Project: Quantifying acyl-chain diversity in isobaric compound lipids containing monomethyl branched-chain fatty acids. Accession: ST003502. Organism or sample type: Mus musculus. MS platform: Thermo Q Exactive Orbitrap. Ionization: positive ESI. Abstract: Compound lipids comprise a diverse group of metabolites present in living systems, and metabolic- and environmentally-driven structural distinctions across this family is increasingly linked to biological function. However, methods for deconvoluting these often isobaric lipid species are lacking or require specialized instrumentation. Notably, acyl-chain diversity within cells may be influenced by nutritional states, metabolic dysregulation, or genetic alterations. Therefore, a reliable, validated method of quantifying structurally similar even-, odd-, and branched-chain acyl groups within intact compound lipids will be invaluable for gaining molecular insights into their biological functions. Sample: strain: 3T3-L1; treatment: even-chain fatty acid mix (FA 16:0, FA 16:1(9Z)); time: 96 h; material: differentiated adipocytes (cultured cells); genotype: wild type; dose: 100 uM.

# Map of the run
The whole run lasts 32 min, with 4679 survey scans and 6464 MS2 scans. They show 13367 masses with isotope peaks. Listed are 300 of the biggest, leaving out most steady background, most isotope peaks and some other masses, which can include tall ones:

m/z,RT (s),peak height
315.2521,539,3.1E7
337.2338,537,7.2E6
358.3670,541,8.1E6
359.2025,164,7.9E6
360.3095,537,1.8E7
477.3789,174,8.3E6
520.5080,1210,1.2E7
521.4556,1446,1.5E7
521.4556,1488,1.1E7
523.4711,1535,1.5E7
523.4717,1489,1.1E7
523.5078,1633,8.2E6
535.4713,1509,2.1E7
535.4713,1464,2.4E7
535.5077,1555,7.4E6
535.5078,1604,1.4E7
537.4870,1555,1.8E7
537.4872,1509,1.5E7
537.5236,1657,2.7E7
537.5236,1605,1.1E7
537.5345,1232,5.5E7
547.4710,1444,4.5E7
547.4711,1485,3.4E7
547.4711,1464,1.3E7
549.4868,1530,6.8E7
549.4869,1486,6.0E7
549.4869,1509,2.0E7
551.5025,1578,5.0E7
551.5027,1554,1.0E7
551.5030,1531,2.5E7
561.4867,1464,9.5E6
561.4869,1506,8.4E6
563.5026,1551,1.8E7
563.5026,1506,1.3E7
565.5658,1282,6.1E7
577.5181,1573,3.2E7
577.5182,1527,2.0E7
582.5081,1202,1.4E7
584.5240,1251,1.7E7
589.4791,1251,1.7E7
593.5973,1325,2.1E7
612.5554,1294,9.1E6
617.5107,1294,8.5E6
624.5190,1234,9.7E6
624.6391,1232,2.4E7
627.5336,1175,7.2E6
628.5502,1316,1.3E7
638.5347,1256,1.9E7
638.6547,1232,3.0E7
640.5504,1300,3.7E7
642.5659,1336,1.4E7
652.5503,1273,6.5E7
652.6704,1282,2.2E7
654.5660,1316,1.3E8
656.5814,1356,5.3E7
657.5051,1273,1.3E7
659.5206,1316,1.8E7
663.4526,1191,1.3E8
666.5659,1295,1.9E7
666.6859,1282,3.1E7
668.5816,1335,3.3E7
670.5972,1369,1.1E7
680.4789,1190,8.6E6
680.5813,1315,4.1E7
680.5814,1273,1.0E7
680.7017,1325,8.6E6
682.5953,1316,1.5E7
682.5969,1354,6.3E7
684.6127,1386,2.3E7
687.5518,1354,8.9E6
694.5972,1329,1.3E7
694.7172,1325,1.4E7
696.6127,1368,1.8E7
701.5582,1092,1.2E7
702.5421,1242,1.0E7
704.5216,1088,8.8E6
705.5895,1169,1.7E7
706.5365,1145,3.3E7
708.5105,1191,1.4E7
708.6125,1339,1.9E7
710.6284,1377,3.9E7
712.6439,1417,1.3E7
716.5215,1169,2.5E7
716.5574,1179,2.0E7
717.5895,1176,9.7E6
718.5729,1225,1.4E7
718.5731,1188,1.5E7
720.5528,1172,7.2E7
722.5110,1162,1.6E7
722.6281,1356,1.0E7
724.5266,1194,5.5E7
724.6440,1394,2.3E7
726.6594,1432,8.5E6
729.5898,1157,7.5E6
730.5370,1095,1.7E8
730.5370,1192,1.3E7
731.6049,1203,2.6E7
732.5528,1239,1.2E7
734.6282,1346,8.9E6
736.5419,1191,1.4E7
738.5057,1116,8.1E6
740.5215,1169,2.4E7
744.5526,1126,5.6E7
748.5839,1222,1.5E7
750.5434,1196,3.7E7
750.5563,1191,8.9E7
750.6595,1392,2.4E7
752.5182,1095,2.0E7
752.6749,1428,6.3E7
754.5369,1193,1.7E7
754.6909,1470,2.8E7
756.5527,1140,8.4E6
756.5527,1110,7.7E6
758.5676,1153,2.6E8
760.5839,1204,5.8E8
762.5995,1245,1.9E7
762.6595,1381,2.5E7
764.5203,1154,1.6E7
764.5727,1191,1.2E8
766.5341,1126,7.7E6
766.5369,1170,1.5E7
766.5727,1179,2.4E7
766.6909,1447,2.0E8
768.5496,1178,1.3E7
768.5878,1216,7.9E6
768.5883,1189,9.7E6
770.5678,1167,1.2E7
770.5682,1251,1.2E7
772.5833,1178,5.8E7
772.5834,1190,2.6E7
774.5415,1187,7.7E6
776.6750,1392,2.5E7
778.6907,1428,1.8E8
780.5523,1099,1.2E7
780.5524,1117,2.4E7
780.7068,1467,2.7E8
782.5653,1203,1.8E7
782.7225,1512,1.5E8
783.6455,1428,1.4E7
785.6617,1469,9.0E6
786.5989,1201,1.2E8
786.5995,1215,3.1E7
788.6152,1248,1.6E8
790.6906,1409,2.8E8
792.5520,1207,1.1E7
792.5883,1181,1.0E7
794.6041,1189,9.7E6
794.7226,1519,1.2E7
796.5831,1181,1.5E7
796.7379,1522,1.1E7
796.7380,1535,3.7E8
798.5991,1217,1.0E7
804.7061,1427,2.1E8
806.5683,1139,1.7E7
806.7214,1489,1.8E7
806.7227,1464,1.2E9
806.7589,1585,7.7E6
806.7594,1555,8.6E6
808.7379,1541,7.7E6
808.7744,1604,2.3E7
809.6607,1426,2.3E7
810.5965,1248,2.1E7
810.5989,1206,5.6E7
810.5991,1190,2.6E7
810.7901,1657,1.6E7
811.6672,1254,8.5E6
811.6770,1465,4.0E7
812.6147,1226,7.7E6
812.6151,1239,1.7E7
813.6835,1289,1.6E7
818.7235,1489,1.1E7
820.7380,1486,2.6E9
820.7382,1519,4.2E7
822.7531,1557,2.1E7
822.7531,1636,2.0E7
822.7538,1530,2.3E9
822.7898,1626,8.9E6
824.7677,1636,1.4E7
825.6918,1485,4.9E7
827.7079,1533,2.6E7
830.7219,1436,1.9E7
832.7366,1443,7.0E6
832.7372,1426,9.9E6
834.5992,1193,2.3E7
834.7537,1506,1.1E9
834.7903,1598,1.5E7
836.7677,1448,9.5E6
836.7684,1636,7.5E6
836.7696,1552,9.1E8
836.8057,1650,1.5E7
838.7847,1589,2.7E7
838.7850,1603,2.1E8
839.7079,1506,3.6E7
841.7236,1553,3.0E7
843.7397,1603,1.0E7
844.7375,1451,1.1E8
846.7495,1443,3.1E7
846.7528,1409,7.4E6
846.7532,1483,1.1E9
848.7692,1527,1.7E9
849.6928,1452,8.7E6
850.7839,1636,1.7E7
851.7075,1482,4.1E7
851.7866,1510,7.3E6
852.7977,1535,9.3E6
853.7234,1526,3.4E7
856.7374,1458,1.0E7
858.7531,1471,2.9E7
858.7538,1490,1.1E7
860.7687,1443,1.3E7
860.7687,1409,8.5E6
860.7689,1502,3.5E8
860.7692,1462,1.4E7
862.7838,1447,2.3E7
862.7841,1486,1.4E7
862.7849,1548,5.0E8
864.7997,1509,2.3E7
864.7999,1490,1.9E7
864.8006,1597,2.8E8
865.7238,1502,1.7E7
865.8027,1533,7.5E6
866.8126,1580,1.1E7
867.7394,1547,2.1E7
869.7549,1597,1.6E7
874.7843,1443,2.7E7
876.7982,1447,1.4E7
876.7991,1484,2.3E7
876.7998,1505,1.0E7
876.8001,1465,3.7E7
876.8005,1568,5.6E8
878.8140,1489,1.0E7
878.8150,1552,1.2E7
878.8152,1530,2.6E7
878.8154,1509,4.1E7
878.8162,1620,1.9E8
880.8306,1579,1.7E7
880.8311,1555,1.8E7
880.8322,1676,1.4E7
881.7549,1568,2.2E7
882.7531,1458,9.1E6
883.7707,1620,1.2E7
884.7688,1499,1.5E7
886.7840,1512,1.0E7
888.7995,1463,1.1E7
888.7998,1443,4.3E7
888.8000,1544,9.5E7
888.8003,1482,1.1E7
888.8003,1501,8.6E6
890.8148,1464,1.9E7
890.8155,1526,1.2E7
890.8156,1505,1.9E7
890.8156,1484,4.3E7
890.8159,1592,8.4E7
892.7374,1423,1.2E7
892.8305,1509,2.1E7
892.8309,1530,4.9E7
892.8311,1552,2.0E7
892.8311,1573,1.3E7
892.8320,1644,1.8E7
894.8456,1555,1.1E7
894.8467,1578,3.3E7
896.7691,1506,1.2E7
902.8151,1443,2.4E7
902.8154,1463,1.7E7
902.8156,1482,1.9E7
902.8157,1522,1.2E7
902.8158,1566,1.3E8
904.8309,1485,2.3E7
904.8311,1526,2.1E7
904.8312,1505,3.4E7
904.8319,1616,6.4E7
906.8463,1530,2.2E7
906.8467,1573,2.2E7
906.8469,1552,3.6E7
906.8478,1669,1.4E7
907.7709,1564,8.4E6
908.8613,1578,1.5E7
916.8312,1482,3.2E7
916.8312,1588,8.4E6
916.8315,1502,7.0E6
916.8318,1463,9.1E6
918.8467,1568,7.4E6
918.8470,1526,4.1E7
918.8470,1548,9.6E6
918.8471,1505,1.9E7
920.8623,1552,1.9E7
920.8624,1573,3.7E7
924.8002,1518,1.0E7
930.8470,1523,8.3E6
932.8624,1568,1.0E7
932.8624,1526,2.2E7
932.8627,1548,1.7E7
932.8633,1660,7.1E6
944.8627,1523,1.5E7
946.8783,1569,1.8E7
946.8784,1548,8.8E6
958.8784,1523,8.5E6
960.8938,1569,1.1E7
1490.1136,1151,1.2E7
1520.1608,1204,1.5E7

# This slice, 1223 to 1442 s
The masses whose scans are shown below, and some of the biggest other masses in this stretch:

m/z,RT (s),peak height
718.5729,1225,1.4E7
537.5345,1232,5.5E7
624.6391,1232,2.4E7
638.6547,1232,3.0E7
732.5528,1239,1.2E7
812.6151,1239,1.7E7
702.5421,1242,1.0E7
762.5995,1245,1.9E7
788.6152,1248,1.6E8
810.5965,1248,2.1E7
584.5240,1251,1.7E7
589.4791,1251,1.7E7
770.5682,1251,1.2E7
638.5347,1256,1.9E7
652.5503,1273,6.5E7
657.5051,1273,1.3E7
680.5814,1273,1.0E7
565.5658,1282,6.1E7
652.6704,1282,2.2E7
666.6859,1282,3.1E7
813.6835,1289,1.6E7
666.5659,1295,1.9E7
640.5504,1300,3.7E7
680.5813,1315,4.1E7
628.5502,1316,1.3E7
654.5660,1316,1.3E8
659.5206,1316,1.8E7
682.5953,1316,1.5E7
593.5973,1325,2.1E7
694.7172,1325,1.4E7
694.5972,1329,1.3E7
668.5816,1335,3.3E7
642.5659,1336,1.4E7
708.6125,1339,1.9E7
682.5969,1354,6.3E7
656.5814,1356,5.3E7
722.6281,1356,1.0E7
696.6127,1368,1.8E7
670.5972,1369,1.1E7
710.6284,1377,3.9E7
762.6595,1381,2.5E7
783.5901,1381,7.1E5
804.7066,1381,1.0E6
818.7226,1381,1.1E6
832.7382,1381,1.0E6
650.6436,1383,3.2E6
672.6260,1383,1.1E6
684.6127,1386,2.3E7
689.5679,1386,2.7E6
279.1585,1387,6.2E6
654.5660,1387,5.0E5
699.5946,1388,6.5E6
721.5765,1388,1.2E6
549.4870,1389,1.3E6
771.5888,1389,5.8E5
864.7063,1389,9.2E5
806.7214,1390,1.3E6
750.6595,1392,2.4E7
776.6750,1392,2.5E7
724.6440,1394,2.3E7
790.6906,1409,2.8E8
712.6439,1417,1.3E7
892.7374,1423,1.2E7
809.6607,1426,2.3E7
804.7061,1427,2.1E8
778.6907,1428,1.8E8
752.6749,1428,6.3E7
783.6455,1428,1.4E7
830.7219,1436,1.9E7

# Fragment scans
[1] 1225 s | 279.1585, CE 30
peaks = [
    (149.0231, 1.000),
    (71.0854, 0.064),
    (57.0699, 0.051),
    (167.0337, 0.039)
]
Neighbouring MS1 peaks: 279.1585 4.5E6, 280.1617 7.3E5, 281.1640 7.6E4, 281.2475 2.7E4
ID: [M+H]+ of C16H22O4; best candidate, uncertain: MEHP, CCCCC(CC)COC(=O)c1ccccc1C(=O)O. Likely class: Benzene and substituted derivatives.
Structure candidates for C16H22O4 [M+H]+, most likely first: MEHP, CCCCC(CC)COC(=O)c1ccccc1C(=O)O (0.67); Octyl hydrogen phthalate, CCCCCCCCOC(=O)c1ccccc1C(=O)O (0.04); something else (0.29)
Peak assignments: 149.0231 = C8H5O3+; 71.0854 = C5H11+; 57.0699 = C4H9+

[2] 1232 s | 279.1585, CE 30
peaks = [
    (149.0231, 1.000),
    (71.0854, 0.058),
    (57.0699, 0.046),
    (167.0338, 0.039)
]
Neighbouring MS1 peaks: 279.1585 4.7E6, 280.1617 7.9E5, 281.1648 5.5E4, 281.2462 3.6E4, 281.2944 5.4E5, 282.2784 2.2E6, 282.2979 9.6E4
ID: [M+H]+ of C16H22O4; best candidate, uncertain: MEHP, CCCCC(CC)COC(=O)c1ccccc1C(=O)O. Likely class: Benzene and substituted derivatives.
Structure candidates for C16H22O4 [M+H]+, most likely first: MEHP, CCCCC(CC)COC(=O)c1ccccc1C(=O)O (0.67); Octyl hydrogen phthalate, CCCCCCCCOC(=O)c1ccccc1C(=O)O (0.04); something else (0.29)
Peak assignments: 149.0231 = C8H5O3+; 71.0854 = C5H11+; 57.0699 = C4H9+

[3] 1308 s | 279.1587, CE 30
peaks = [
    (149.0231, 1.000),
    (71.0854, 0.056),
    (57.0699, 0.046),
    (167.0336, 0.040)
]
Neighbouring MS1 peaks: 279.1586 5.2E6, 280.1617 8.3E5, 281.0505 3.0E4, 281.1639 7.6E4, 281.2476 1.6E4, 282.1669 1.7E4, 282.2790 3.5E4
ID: [M+H]+ of C16H22O4; best candidate, uncertain: MEHP, CCCCC(CC)COC(=O)c1ccccc1C(=O)O. Likely class: Benzene and substituted derivatives.
Structure candidates for C16H22O4 [M+H]+, most likely first: MEHP, CCCCC(CC)COC(=O)c1ccccc1C(=O)O (0.67); Octyl hydrogen phthalate, CCCCCCCCOC(=O)c1ccccc1C(=O)O (0.04); something else (0.29)
Peak assignments: 149.0231 = C8H5O3+; 71.0854 = C5H11+; 57.0699 = C4H9+

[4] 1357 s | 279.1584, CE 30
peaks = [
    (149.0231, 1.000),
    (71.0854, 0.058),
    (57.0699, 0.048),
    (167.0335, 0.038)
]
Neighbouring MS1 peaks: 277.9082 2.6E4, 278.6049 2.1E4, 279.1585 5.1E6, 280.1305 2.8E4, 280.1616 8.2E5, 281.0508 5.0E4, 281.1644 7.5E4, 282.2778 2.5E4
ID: [M+H]+ of C16H22O4; best candidate, uncertain: MEHP, CCCCC(CC)COC(=O)c1ccccc1C(=O)O. Likely class: Benzene and substituted derivatives.
Structure candidates for C16H22O4 [M+H]+, most likely first: MEHP, CCCCC(CC)COC(=O)c1ccccc1C(=O)O (0.66); Octyl hydrogen phthalate, CCCCCCCCOC(=O)c1ccccc1C(=O)O (0.04); something else (0.30)
Peak assignments: 149.0231 = C8H5O3+; 71.0854 = C5H11+; 57.0699 = C4H9+

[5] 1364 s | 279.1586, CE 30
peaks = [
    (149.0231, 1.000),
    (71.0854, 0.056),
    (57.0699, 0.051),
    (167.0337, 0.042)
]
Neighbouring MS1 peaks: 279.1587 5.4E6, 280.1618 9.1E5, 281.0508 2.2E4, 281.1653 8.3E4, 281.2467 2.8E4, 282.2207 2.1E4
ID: [M+H]+ of C16H22O4; best candidate, uncertain: MEHP, CCCCC(CC)COC(=O)c1ccccc1C(=O)O. Likely class: Benzene and substituted derivatives.
Structure candidates for C16H22O4 [M+H]+, most likely first: MEHP, CCCCC(CC)COC(=O)c1ccccc1C(=O)O (0.67); Octyl hydrogen phthalate, CCCCCCCCOC(=O)c1ccccc1C(=O)O (0.04); something else (0.29)
Peak assignments: 167.0337 = C8H7O4+; 149.0231 = C8H5O3+; 71.0854 = C5H11+; 57.0699 = C4H9+

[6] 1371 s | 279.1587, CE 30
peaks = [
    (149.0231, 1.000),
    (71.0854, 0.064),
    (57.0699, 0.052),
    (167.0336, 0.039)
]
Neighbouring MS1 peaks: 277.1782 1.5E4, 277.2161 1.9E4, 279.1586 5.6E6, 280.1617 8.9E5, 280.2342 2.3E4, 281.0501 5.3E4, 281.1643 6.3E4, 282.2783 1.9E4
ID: [M+H]+ of C16H22O4; best candidate, uncertain: MEHP, CCCCC(CC)COC(=O)c1ccccc1C(=O)O. Likely class: Benzene and substituted derivatives.
Structure candidates for C16H22O4 [M+H]+, most likely first: MEHP, CCCCC(CC)COC(=O)c1ccccc1C(=O)O (0.67); Octyl hydrogen phthalate, CCCCCCCCOC(=O)c1ccccc1C(=O)O (0.04); something else (0.29)
Peak assignments: 149.0231 = C8H5O3+; 71.0854 = C5H11+; 57.0699 = C4H9+

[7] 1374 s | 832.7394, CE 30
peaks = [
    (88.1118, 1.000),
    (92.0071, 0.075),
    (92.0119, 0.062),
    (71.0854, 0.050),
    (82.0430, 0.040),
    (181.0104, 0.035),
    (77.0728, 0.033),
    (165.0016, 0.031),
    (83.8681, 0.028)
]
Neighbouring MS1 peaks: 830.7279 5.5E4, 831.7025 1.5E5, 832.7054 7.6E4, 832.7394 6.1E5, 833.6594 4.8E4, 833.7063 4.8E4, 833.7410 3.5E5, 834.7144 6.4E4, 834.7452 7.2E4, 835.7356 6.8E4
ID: Ion formula probably C52H98NO6+. This scan alone may not settle the call.
Peak assignments: 88.1118 = C5H14N+; 71.0854 = C5H11+

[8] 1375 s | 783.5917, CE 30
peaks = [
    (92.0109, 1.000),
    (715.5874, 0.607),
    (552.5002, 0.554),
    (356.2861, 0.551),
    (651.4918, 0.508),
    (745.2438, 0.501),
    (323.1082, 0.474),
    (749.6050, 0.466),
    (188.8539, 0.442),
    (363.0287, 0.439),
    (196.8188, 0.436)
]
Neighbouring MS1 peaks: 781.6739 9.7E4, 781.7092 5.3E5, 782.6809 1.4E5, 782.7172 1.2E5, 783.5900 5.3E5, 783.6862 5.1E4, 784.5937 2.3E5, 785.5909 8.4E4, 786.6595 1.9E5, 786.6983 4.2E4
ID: Ion formula probably C47H84KO6+. Another ion of the same compound would help confirm this.

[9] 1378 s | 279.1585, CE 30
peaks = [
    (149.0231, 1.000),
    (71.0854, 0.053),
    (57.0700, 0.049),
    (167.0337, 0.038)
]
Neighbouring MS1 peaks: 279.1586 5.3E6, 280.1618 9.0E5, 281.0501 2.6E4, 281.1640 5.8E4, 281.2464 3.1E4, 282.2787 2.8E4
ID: [M+H]+ of C16H22O4; best candidate, uncertain: MEHP, CCCCC(CC)COC(=O)c1ccccc1C(=O)O. Likely class: Benzene and substituted derivatives.
Structure candidates for C16H22O4 [M+H]+, most likely first: MEHP, CCCCC(CC)COC(=O)c1ccccc1C(=O)O (0.66); Octyl hydrogen phthalate, CCCCCCCCOC(=O)c1ccccc1C(=O)O (0.04); something else (0.30)
Peak assignments: 149.0231 = C8H5O3+; 71.0854 = C5H11+; 57.0700 = C4H9+

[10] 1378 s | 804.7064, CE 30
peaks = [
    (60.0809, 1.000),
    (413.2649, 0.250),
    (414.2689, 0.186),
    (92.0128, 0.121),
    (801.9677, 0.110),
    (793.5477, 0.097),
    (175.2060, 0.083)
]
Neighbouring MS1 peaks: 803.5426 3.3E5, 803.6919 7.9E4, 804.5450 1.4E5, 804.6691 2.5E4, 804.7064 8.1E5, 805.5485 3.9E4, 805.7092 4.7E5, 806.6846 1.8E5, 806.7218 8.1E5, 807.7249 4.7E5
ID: Ion formula probably C50H94NO6+. This scan alone may not settle the call.

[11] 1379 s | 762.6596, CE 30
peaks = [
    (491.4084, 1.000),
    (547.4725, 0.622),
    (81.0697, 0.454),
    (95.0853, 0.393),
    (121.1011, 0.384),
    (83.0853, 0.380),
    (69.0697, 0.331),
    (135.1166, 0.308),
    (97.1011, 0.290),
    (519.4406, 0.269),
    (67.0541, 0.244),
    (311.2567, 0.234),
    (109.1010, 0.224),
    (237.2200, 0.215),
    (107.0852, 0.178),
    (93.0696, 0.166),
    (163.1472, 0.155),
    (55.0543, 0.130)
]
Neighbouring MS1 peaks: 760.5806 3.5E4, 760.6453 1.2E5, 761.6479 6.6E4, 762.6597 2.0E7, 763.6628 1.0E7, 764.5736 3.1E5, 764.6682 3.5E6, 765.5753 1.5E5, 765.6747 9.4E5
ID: Level 3: TG 44:3 | C47H84O6 | [M+NH4]+.
Peak assignments: 547.4725 = C35H63O4+; 519.4406 = C33H59O4+; 491.4084 = C31H55O4+; 311.2567 = C19H35O3+; 237.2200 = C16H29O+; 163.1472 = C12H19+; 135.1166 = C10H15+; 121.1011 = C9H13+; 109.1010 = C8H13+; 107.0852 = C8H11+; 97.1011 = C7H13+; 95.0853 = C7H11+; 93.0696 = C7H9+; 83.0853 = C6H11+; 81.0697 = C6H9+; 69.0697 = C5H9+; 67.0541 = C5H7+; 55.0543 = C4H7+

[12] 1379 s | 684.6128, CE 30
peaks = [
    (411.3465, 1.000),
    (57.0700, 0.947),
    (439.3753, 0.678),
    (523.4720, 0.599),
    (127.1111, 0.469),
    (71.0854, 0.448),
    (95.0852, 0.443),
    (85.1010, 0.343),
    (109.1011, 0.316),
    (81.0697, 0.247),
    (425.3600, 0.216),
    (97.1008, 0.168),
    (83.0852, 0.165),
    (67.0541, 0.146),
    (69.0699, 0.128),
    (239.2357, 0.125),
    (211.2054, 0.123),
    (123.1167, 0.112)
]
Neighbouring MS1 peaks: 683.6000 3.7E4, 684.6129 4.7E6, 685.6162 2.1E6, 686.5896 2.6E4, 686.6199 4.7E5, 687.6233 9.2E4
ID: Lipid: TG 38:0 (C41H78O6, [M+NH4]+).
Peak assignments: 523.4720 = C33H63O4+; 411.3465 = C25H47O4+; 239.2357 = C16H31O+; 211.2054 = C14H27O+; 127.1111 = C8H15O+; 123.1167 = C9H15+; 109.1011 = C8H13+; 97.1008 = C7H13+; 95.0852 = C7H11+; 85.1010 = C6H13+; 83.0852 = C6H11+; 81.0697 = C6H9+; 71.0854 = C5H11+; 69.0699 = C5H9+; 67.0541 = C5H7+; 57.0700 = C4H9+

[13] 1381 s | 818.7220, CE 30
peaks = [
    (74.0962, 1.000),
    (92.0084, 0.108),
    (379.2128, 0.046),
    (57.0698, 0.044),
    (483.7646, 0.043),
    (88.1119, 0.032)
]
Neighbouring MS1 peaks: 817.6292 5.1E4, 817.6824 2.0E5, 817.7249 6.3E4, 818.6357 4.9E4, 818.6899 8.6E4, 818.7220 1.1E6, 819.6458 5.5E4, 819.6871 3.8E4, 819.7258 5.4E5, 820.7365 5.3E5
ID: Ion formula probably C51H96NO6+.
Peak assignments: 74.0962 = C4H12N+; 57.0698 = C4H9+

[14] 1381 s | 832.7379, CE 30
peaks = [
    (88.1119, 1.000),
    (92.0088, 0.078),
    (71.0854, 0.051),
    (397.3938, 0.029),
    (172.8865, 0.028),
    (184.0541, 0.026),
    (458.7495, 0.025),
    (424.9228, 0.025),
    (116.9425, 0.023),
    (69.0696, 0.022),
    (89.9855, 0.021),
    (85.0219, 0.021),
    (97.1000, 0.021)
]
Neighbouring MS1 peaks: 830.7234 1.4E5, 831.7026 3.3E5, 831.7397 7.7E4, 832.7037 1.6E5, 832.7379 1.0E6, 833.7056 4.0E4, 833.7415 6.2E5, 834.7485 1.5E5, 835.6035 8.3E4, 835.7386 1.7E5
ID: Ion formula probably C52H98NO6+. This scan alone may not settle the call.
Peak assignments: 88.1119 = C5H14N+; 71.0854 = C5H11+

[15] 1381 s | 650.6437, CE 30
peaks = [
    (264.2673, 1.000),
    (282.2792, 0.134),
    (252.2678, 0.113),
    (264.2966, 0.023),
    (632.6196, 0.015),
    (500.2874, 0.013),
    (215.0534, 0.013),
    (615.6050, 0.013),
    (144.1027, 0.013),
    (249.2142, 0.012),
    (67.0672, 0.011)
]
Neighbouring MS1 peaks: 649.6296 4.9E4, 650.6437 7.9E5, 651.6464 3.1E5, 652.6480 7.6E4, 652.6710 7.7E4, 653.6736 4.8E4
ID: Lipid: Cer 18:1;O2/24:0 (C42H83NO3, [M+H]+).
Peak assignments: 282.2792 = C18H36NO+; 264.2673 = C18H34N+; 252.2678 = C17H34N+

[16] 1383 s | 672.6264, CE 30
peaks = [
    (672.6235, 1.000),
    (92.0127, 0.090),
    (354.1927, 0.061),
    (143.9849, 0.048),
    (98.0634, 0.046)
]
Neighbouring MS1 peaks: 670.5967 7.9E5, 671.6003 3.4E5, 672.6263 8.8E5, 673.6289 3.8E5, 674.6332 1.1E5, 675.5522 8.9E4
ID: Comes out with scan 15, and the two masses fit one molecule, C42H83NO3, as [M+H]+ there and [M+Na]+ here. The ion is then C42H83NNaO3+.

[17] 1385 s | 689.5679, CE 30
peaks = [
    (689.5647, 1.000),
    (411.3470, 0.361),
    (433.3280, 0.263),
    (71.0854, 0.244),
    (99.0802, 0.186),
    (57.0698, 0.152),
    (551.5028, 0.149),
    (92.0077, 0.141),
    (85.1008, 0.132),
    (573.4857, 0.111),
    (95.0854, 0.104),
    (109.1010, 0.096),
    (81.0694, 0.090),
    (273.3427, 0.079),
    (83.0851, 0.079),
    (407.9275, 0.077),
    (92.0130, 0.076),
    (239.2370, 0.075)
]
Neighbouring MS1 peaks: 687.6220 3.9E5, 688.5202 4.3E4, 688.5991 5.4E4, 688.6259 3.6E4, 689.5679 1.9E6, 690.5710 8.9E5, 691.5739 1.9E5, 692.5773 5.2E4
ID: Comes out with scan 12, and together they fit one molecule, C41H78O6, as [M+NH4]+ there and [M+Na]+ here. That would make the ion C41H78NaO6+.
Peak assignments: 689.5647 = C41H78NaO6+ precursor; 573.4857 = C35H66NaO4+; 551.5028 = C35H67O4+; 433.3280 = C25H46NaO4+; 411.3470 = C25H47O4+; 239.2370 = C16H31O+; 109.1010 = C8H13+; 99.0802 = C6H11O+; 95.0854 = C7H11+; 85.1008 = C6H13+; 83.0851 = C6H11+; 81.0694 = C6H9+; 71.0854 = C5H11+; 57.0698 = C4H9+

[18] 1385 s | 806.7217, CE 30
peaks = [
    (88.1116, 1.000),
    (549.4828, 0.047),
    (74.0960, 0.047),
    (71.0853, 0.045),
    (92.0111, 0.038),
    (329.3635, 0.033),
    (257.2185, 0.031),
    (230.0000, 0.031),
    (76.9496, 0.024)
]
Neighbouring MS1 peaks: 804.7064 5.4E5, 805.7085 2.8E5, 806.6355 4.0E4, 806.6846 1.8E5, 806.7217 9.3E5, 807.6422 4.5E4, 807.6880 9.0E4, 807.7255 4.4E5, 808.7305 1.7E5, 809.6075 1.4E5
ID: Composition C50H96NO6+; not identified further. Likely class: Glycerolipids.
Peak assignments: 71.0853 = C5H11+

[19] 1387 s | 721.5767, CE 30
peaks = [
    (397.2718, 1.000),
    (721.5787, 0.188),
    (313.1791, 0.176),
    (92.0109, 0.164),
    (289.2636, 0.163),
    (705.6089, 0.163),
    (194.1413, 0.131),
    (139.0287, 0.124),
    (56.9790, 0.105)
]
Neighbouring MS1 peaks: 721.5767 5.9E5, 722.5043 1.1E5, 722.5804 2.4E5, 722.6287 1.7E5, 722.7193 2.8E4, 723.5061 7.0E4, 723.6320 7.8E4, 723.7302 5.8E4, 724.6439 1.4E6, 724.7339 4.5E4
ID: Ion formula probably C42H82NaO5S+. Another ion of the same compound would help confirm this.

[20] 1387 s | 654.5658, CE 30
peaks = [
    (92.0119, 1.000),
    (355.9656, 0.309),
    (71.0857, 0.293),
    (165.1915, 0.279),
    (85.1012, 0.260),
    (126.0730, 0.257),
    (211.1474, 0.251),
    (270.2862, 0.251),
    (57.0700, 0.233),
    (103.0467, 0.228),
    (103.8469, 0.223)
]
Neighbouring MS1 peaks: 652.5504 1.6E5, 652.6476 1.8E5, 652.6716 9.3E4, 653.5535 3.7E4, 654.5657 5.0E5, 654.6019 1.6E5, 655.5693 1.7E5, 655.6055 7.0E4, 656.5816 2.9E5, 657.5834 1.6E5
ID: Small ions: 85.1012 C6H13+, 71.0857 C5H11+, 57.0700 C4H9+. No formula scored well. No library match.

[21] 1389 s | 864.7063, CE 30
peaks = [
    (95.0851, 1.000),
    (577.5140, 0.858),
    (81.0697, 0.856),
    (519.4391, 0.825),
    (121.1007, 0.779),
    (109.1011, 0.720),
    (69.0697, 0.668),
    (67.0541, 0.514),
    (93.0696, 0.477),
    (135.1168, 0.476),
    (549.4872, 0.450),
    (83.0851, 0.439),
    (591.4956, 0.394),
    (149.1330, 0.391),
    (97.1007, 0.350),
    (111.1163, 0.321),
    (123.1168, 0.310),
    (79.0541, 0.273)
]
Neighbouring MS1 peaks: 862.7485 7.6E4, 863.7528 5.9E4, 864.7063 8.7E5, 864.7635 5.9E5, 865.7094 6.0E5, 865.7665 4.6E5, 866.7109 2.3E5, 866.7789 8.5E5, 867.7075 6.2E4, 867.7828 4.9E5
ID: Ion formula probably C55H94NO6+.
Peak assignments: 591.4956 = C37H67O5+; 549.4872 = C35H65O4+; 519.4391 = C33H59O4+; 149.1330 = C11H17+; 135.1168 = C10H15+; 123.1168 = C9H15+; 121.1007 = C9H13+; 111.1163 = C8H15+; 109.1011 = C8H13+; 97.1007 = C7H13+; 95.0851 = C7H11+; 93.0696 = C7H9+; 83.0851 = C6H11+; 81.0697 = C6H9+; 79.0541 = C6H7+; 69.0697 = C5H9+; 67.0541 = C5H7+

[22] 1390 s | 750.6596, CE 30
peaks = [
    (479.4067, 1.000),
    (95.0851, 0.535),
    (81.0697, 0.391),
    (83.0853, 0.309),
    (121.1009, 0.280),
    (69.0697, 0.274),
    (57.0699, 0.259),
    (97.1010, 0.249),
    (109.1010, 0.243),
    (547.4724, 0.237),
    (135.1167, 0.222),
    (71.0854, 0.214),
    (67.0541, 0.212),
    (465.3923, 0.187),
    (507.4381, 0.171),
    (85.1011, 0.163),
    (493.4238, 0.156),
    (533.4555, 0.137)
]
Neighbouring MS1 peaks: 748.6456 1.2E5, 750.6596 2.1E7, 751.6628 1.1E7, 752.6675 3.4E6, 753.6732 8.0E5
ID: [M+NH4]+ of TG 43:2, C46H84O6 (rule-based lipid annotation). Only the total of carbons and double bonds is known.
Peak assignments: 547.4724 = C35H63O4+; 533.4555 = C34H61O4+; 507.4381 = C32H59O4+; 493.4238 = C31H57O4+; 479.4067 = C30H55O4+; 465.3923 = C29H53O4+; 135.1167 = C10H15+; 121.1009 = C9H13+; 109.1010 = C8H13+; 97.1010 = C7H13+; 95.0851 = C7H11+; 85.1011 = C6H13+; 83.0853 = C6H11+; 81.0697 = C6H9+; 71.0854 = C5H11+; 69.0697 = C5H9+; 67.0541 = C5H7+; 57.0699 = C4H9+

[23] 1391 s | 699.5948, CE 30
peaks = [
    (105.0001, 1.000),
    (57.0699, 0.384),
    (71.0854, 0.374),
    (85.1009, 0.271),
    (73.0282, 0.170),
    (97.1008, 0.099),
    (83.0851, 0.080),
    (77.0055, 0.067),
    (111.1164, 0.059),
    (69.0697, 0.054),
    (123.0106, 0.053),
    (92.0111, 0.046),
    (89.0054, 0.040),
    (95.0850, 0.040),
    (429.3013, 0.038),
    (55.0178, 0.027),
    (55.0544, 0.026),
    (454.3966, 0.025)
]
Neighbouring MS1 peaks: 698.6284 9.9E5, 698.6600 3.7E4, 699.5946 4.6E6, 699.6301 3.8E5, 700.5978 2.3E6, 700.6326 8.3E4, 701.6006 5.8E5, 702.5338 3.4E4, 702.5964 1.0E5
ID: C42H83O5S+; most likely C42H82O5S as [M+H]+. No structure assigned.
Structure candidates for C42H82O5S [M+H]+, most likely first: octadecyl 3-(3-octadecoxy-3-oxopropyl)sulfinylpropanoate, CCCCCCCCCCCCCCCCCCOC(=O)CCS(=O)CCC(=O)OCCCCCCCCCCCCCCCCCC (0.26); something else (0.74)
Peak assignments: 123.0106 = C3H7O3S+; 111.1164 = C8H15+; 105.0001 = C3H5O2S+; 97.1008 = C7H13+; 95.0850 = C7H11+; 89.0054 = C3H5OS+; 85.1009 = C6H13+; 83.0851 = C6H11+; 77.0055 = C2H5OS+; 73.0282 = C3H5O2+; 71.0854 = C5H11+; 69.0697 = C5H9+; 57.0699 = C4H9+

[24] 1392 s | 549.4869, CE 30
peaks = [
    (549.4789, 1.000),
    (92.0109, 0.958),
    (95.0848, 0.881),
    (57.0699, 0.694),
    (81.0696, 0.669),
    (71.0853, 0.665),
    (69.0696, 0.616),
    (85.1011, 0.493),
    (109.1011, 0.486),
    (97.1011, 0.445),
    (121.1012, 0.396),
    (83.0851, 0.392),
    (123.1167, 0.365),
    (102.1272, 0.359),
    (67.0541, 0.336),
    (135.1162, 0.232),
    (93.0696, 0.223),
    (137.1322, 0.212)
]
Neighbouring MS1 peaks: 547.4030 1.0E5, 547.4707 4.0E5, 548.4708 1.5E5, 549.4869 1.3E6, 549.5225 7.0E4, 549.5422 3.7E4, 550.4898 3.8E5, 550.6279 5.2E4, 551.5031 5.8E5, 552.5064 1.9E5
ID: Small ions: 137.1322 C10H17+, 135.1162 C10H15+, 123.1167 C9H15+, 121.1012 C9H13+, 109.1011 C8H13+, 102.1272 C6H16N+, 97.1011 C7H13+, 95.0848 C7H11+, 93.0696 C7H9+, 85.1011 C6H13+, 83.0851 C6H11+, 81.0696 C6H9+, 71.0853 C5H11+, 69.0696 C5H9+, 67.0541 C5H7+, 57.0699 C4H9+. No formula scored well. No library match.

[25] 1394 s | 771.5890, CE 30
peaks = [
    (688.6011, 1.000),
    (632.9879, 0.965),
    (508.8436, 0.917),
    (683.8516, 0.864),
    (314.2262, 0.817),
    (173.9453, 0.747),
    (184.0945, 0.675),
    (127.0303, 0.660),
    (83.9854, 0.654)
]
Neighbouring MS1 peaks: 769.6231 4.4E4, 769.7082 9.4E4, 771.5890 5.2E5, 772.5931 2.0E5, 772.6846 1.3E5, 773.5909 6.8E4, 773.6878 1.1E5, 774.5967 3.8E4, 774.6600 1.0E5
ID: Appears at about the same time as scan 22, and together they fit one molecule, C46H84O6, as [M+NH4]+ there and [M+K]+ here. The ion is then C46H84KO6+.

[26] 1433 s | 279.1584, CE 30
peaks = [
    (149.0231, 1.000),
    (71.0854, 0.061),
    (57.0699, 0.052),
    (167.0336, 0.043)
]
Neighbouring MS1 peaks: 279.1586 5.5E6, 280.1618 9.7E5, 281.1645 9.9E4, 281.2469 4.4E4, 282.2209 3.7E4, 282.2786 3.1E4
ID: [M+H]+ of C16H22O4; best candidate, uncertain: MEHP, CCCCC(CC)COC(=O)c1ccccc1C(=O)O. Likely class: Benzene and substituted derivatives.
Structure candidates for C16H22O4 [M+H]+, most likely first: MEHP, CCCCC(CC)COC(=O)c1ccccc1C(=O)O (0.67); Octyl hydrogen phthalate, CCCCCCCCOC(=O)c1ccccc1C(=O)O (0.04); something else (0.29)
Peak assignments: 167.0336 = C8H7O4+; 149.0231 = C8H5O3+; 71.0854 = C5H11+; 57.0699 = C4H9+

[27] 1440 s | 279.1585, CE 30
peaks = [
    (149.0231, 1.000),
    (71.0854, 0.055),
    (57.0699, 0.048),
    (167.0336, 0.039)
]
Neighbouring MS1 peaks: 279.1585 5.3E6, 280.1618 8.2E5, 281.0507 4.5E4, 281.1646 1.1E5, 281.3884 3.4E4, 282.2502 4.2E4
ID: [M+H]+ of C16H22O4; best candidate, uncertain: MEHP, CCCCC(CC)COC(=O)c1ccccc1C(=O)O. Likely class: Benzene and substituted derivatives.
Structure candidates for C16H22O4 [M+H]+, most likely first: MEHP, CCCCC(CC)COC(=O)c1ccccc1C(=O)O (0.67); Octyl hydrogen phthalate, CCCCCCCCOC(=O)c1ccccc1C(=O)O (0.04); something else (0.29)
Peak assignments: 149.0231 = C8H5O3+; 71.0854 = C5H11+; 57.0699 = C4H9+

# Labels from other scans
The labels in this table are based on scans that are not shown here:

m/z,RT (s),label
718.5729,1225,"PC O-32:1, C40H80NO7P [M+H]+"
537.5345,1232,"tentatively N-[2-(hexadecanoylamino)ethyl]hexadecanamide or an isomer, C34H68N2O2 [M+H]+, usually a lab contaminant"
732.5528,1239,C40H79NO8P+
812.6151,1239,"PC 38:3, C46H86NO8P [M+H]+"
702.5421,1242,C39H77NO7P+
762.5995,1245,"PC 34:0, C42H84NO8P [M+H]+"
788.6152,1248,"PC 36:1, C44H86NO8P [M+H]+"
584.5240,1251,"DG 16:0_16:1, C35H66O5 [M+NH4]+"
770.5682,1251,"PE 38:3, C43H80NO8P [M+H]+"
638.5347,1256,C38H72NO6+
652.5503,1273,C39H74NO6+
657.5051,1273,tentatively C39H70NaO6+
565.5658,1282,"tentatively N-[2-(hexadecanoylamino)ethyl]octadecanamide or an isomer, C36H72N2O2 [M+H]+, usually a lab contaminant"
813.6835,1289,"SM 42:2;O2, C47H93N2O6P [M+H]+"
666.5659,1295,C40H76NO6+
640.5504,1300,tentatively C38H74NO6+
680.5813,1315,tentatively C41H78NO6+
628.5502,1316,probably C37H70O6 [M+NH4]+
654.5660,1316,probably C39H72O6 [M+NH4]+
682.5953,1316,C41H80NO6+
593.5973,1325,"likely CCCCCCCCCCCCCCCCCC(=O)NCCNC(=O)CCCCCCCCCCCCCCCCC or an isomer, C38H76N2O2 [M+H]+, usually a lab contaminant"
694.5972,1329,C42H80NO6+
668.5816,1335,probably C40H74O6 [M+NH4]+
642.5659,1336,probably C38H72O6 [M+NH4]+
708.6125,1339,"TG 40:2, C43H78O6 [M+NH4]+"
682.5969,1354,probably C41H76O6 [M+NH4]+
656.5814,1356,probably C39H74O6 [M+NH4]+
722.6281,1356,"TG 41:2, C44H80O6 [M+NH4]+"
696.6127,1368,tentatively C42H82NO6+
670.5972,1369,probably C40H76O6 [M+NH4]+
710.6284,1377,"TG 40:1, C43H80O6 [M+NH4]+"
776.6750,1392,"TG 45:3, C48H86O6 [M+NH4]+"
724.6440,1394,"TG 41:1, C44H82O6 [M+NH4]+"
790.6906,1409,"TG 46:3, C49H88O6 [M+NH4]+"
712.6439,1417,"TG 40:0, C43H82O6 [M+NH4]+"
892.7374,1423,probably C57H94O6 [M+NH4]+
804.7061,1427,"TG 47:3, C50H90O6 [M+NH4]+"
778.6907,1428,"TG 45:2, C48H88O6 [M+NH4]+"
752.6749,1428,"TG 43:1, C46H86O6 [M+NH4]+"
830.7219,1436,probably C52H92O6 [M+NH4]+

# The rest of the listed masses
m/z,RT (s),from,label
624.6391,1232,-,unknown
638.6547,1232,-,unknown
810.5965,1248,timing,probably [M+Na]+ of the molecule that gives 788.6152 (PC 36:1)
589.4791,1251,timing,probably [M+Na]+ of the molecule that gives 584.5240 (DG 16:0_16:1)
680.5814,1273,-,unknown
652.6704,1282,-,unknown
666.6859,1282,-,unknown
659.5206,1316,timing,probably [M+Na]+ of the molecule that gives 654.5660 (C39H72O6)
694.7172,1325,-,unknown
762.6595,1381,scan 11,"TG 44:3, C47H84O6 [M+NH4]+"
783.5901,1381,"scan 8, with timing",probably [M+K]+ of the molecule that gives 762.6595 (TG 44:3)
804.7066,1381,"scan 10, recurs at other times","tentatively C50H94NO6+ (perhaps background, or a peak's tail)"
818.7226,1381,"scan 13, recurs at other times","tentatively C51H96NO6+ (perhaps background, or a peak's tail)"
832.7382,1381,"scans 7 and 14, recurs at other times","tentatively C52H98NO6+ (perhaps background, or a peak's tail)"
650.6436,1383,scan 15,"Cer 18:1;O2/24:0, C42H83NO3 [M+H]+"
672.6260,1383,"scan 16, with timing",probably [M+Na]+ of the molecule that gives 650.6436 (Cer 18:1;O2/24:0)
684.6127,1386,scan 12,"TG 38:0, C41H78O6 [M+NH4]+"
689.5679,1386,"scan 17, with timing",probably [M+Na]+ of the molecule that gives 684.6127 (TG 38:0)
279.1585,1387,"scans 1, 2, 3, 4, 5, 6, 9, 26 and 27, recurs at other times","tentatively MEHP, C16H22O4 [M+H]+, usually a lab contaminant (perhaps background, or a peak's tail)"
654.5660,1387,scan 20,unknown
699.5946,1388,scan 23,probably C42H82O5S [M+H]+
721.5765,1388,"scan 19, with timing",probably [M+Na]+ of the molecule that gives 699.5946 (C42H82O5S)
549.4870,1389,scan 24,unknown
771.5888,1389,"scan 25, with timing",probably [M+K]+ of the molecule that gives 750.6595 (TG 43:2)
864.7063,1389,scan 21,tentatively C55H94NO6+
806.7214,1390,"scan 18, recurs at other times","C50H96NO6+ (perhaps background, or a peak's tail)"
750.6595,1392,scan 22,"TG 43:2, C46H84O6 [M+NH4]+"
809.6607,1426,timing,probably [M+Na]+ of the molecule that gives 804.7061 (TG 47:3)
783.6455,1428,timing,probably [M+Na]+ of the molecule that gives 778.6907 (TG 45:2)

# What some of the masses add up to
- At 1248 s, 2 masses probably come from one molecule, PC 36:1 (C44H86NO8P): 788.6152 [M+H]+ and 810.5965 [M+Na]+.
- At 1251 s, 2 masses probably come from one molecule, DG 16:0_16:1 (C35H66O5): 584.5240 [M+NH4]+ and 589.4791 [M+Na]+.
- At 1316 s, 2 masses probably come from one molecule, C39H72O6: 654.5660 [M+NH4]+ and 659.5206 [M+Na]+.
- At 1381 s, 2 masses probably come from one molecule, TG 44:3 (C47H84O6): 762.6595 [M+NH4]+ and 783.5901 [M+K]+.
- At 1383 s, 2 masses probably come from one molecule, Cer 18:1;O2/24:0 (C42H83NO3): 650.6436 [M+H]+ and 672.6260 [M+Na]+.
- At 1386 s, 2 masses probably come from one molecule, TG 38:0 (C41H78O6): 684.6127 [M+NH4]+ and 689.5679 [M+Na]+.
- At 1388 s, 2 masses probably come from one molecule, C42H82O5S: 699.5946 [M+H]+ and 721.5765 [M+Na]+.
- At 1392 s, 2 masses probably come from one molecule, TG 43:2 (C46H84O6): 750.6595 [M+NH4]+ and 771.5888 [M+K]+.
- At 1427 s, 2 masses probably come from one molecule, TG 47:3 (C50H90O6): 804.7061 [M+NH4]+ and 809.6607 [M+Na]+.
- At 1428 s, 2 masses probably come from one molecule, TG 45:2 (C48H88O6): 778.6907 [M+NH4]+ and 783.6455 [M+Na]+.